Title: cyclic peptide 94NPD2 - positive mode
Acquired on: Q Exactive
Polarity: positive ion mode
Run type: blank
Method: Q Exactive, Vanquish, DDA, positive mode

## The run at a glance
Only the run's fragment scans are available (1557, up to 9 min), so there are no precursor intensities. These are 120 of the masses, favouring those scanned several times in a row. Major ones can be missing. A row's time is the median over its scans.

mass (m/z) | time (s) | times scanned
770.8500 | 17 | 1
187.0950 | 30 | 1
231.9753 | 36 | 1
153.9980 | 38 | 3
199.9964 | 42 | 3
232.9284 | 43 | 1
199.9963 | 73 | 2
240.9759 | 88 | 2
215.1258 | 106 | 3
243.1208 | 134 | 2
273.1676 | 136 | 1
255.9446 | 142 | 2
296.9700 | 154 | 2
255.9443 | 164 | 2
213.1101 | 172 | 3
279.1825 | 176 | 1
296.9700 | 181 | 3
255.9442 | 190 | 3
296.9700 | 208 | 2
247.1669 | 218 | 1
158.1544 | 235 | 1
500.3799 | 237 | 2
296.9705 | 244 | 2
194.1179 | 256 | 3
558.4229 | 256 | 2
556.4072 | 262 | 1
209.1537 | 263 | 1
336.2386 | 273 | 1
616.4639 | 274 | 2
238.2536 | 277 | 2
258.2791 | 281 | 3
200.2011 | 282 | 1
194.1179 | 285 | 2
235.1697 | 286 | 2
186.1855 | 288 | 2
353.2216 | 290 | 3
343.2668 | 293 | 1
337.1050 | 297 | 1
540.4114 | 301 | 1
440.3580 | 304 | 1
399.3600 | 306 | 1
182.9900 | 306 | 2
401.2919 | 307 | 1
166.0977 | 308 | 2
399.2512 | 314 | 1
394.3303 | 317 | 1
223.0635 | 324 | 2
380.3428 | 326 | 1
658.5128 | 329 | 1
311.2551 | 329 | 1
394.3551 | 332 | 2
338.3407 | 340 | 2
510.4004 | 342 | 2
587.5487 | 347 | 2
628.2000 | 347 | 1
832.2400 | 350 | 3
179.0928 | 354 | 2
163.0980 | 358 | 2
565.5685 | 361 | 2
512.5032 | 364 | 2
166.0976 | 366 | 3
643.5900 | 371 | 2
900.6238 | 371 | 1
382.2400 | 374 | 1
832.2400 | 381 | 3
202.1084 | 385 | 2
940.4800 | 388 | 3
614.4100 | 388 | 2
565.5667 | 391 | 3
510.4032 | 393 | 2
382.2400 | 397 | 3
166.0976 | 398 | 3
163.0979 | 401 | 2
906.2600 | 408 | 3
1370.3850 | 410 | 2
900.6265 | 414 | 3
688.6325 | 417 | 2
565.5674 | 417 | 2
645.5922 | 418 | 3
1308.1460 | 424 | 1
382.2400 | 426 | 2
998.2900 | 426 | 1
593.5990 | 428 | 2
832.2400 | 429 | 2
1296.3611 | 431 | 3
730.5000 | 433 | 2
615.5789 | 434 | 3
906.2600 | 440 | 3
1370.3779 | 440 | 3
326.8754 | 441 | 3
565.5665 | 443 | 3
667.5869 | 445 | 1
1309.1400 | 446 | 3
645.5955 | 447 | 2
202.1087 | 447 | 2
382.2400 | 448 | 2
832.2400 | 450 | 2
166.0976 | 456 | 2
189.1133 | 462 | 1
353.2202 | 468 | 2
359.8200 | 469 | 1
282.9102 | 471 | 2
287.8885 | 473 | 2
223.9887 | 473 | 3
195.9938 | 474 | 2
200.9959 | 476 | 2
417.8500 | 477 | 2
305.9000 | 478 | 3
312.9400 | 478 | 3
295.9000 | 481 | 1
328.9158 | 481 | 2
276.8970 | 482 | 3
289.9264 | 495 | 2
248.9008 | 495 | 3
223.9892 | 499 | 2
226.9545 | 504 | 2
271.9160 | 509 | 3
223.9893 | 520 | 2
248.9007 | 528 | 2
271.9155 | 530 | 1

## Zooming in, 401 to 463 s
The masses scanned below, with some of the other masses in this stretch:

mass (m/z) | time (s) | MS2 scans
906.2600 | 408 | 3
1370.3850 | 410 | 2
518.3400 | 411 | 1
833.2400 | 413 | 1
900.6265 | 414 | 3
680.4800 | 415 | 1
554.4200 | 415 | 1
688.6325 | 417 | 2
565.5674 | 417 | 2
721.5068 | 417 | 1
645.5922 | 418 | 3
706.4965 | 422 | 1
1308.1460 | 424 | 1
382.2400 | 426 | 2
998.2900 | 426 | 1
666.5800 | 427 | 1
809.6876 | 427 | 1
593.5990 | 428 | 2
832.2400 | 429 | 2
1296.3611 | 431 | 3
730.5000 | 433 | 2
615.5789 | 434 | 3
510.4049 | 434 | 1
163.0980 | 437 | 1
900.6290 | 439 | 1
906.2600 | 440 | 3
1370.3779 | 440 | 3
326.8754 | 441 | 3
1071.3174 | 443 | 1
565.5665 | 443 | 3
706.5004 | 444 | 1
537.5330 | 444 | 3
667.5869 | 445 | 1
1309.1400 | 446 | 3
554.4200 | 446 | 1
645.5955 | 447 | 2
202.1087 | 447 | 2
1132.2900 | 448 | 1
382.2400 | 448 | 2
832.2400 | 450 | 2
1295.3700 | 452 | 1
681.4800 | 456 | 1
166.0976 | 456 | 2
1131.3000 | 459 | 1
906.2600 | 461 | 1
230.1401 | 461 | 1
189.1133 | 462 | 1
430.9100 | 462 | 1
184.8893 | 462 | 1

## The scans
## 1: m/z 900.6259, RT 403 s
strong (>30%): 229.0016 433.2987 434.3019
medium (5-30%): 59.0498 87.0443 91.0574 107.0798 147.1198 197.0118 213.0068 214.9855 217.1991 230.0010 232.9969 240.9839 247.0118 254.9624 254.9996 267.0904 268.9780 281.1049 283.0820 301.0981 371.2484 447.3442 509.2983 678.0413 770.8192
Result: Small ions: 87.0443 C4H7O2+, 59.0498 C3H7O+. No confident formula. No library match.

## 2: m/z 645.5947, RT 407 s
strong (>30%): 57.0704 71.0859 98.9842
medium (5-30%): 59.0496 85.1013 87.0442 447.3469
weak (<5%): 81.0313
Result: Tentative composition C39H82O4P+. Confidence 0.67. Likely class: Organic phosphoric acids and derivatives.
Ranked candidates for C39H81O4P [M+H]+:
tris(11-methyldodecyl) phosphate, CC(C)CCCCCCCCCCOP(=O)(OCCCCCCCCCCC(C)C)OCCCCCCCCCCC(C)C (9%)
tritridecyl phosphate, CCCCCCCCCCCCCOP(=O)(OCCCCCCCCCCCCC)OCCCCCCCCCCCCC (6%)
not listed (85%)
Annotated peaks:
98.9842 H4O4P+
85.1013 C6H13+
71.0859 C5H11+
59.0496 C3H7O+
57.0704 C4H9+

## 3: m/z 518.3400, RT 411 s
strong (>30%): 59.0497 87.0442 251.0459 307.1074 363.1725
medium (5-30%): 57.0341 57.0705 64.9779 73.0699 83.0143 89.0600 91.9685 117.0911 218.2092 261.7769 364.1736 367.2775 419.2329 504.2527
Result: Small ions: 89.0600 C4H9O2+, 87.0442 C4H7O2+, 83.0143 C4H3O2+, 59.0497 C3H7O+, 57.0705 C4H9+, 57.0341 C3H5O+. Tentative formulas, best first: C30H49NO4P+, score 0.21. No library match.

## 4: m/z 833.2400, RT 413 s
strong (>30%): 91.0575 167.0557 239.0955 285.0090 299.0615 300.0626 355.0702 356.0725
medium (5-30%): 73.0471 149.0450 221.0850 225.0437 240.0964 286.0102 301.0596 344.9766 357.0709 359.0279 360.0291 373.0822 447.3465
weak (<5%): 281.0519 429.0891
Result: Likely siloxane background ion. Confidence 0.95.

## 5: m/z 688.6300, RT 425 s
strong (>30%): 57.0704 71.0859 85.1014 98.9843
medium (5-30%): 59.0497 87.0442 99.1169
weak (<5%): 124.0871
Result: Small ions: 99.1169 C7H15+, 87.0442 C4H7O2+, 85.1014 C6H13+, 71.0859 C5H11+, 59.0497 C3H7O+, 57.0704 C4H9+. No confident formula. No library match.

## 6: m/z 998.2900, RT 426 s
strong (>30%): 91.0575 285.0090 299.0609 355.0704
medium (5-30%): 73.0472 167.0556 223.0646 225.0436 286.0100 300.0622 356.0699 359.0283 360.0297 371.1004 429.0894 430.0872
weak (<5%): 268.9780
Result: Likely siloxane background ion. Confidence 0.95.

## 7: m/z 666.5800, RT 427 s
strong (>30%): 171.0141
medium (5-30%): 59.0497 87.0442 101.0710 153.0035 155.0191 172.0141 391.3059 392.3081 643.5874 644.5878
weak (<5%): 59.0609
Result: Small ions: 101.0710 C4H9N2O+, 87.0442 C4H7O2+, 59.0497 C3H7O+. No confident formula. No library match.

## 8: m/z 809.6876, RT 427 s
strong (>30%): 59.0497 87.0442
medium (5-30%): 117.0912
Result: Small ions: 87.0442 C4H7O2+, 59.0497 C3H7O+. No confident formula. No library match.

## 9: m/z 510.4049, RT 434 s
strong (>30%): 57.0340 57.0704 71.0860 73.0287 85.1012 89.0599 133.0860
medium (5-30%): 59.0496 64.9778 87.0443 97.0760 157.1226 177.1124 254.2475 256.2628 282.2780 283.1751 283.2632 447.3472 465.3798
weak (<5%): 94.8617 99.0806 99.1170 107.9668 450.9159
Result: Tentative composition C26H56NO8+. This scan alone may not settle the call. Confidence 0.87.
Annotated peaks:
465.3798 C25H53O7+ (CH3NO lost)
283.1751 C12H27O7+
256.2628 C16H34NO+
254.2475 C16H32NO+
177.1124 C8H17O4+
157.1226 C9H17O2+
133.0860 C6H13O3+
99.1170 C7H15+
99.0806 C6H11O+
89.0599 C4H9O2+
87.0443 C4H7O2+
85.1012 C6H13+
73.0287 C3H5O2+
71.0860 C5H11+
59.0496 C3H7O+
57.0704 C4H9+
57.0340 C3H5O+

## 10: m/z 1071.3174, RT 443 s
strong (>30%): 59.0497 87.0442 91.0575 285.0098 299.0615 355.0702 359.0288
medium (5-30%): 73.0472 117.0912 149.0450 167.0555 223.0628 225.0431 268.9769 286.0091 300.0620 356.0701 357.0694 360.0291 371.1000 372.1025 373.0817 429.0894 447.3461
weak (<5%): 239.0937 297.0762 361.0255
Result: Likely siloxane background ion. Confidence 0.95.

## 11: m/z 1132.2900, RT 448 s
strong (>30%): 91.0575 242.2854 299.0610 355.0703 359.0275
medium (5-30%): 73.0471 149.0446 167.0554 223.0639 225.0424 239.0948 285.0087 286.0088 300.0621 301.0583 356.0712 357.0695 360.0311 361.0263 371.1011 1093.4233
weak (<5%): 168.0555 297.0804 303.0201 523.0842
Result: Likely siloxane background ion. Confidence 0.95.

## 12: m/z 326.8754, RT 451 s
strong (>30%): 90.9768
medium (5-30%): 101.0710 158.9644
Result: Likely inorganic or metal-containing ion. Confidence 0.80.

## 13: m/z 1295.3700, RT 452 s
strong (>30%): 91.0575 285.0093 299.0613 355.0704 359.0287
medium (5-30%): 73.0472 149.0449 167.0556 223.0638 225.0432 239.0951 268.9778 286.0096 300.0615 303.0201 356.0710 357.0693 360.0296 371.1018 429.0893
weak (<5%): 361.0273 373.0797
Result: Likely siloxane background ion. Confidence 0.95.

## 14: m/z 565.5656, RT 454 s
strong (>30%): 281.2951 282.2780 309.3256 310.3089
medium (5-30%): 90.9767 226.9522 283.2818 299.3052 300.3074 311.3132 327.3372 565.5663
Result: [M+H]+ of C36H72N2O2; probably N-[2-(hexadecanoylamino)ethyl]octadecanamide, CCCCCCCCCCCCCCCCCC(=O)NCCNC(=O)CCCCCCCCCCCCCCC or a near isomer. Confidence 0.73. Likely class: Fatty Acyls.
Annotated peaks:
565.5663 precursor
327.3372 C20H43N2O+
310.3089 C20H40NO+
309.3256 C20H41N2+
299.3052 C18H39N2O+
282.2780 C18H36NO+
281.2951 C18H37N2+

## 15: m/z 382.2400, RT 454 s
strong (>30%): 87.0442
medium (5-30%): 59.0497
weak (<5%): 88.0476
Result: Small ions: 87.0442 C4H7O2+, 59.0497 C3H7O+. No confident formula. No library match.

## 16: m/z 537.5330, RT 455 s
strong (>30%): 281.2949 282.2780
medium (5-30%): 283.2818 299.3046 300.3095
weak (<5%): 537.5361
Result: Tentatively N-[2-(hexadecanoylamino)ethyl]hexadecanamide, CCCCCCCCCCCCCCCC(=O)NCCNC(=O)CCCCCCCCCCCCCCC or a related isomer (C34H68N2O2, [M+H]+). Confidence 0.68. Likely class: Fatty Acyls.
Annotated peaks:
537.5361 precursor
299.3046 C18H39N2O+
282.2780 C18H36NO+
281.2949 C18H37N2+

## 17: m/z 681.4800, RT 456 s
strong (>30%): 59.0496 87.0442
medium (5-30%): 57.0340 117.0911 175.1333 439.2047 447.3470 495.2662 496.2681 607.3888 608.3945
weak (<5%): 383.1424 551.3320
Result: Small ions: 87.0442 C4H7O2+, 59.0496 C3H7O+, 57.0340 C3H5O+. Tentative formulas, best first: C36H65N4O8+, score 0.33. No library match.

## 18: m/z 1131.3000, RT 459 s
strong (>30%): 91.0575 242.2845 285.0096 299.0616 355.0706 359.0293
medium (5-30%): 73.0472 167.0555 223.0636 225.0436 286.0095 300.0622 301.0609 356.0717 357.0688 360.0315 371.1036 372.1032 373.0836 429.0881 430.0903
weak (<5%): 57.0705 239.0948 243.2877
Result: Likely siloxane background ion. Confidence 0.95.

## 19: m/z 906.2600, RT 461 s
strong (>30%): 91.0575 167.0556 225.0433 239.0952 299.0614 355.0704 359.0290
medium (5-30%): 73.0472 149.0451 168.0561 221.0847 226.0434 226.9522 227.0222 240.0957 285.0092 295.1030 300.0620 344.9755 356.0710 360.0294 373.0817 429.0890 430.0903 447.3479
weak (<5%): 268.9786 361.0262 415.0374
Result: Likely siloxane background ion. Confidence 0.95.

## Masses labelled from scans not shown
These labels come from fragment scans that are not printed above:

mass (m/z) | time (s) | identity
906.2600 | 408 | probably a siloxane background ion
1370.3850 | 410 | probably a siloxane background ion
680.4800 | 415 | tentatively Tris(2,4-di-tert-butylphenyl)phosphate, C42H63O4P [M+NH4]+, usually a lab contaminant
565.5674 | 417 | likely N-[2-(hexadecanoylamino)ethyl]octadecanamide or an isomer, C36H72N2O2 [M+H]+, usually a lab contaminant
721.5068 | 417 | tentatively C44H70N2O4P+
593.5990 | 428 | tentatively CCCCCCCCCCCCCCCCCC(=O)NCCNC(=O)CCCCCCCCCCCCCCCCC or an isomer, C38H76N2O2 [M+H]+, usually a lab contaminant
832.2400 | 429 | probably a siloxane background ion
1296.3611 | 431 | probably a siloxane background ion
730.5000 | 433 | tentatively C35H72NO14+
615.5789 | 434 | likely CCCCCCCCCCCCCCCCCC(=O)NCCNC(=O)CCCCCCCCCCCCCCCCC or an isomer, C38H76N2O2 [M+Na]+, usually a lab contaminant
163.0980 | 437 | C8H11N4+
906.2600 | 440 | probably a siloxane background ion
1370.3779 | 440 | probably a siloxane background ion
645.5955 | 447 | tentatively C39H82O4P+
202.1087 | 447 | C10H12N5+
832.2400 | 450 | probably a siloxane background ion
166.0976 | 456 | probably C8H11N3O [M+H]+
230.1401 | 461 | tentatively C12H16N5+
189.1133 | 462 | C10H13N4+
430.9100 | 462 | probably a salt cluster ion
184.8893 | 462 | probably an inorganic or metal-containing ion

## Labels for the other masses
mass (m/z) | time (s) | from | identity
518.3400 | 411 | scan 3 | no label
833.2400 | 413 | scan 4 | probably a siloxane background ion
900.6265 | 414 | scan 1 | no label
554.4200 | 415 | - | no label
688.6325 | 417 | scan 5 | no label
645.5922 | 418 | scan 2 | tentatively C39H82O4P+
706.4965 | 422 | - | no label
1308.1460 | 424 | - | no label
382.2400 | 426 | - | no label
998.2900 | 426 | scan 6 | probably a siloxane background ion
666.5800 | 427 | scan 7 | no label
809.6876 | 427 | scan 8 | no label
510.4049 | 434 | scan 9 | tentatively C26H56NO8+
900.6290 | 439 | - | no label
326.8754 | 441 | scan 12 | probably an inorganic or metal-containing ion
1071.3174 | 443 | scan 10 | probably a siloxane background ion
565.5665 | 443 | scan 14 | likely N-[2-(hexadecanoylamino)ethyl]octadecanamide or an isomer, C36H72N2O2 [M+H]+, usually a lab contaminant
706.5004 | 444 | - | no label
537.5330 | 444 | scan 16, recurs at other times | tentatively N-[2-(hexadecanoylamino)ethyl]hexadecanamide or an isomer, C34H68N2O2 [M+H]+, usually a lab contaminant (perhaps background, or a peak's tail)
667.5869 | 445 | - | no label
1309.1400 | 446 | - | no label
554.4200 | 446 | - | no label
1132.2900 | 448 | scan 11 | probably a siloxane background ion
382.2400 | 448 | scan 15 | no label
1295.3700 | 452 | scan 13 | probably a siloxane background ion
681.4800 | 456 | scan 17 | no label
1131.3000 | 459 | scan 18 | probably a siloxane background ion
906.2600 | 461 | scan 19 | probably a siloxane background ion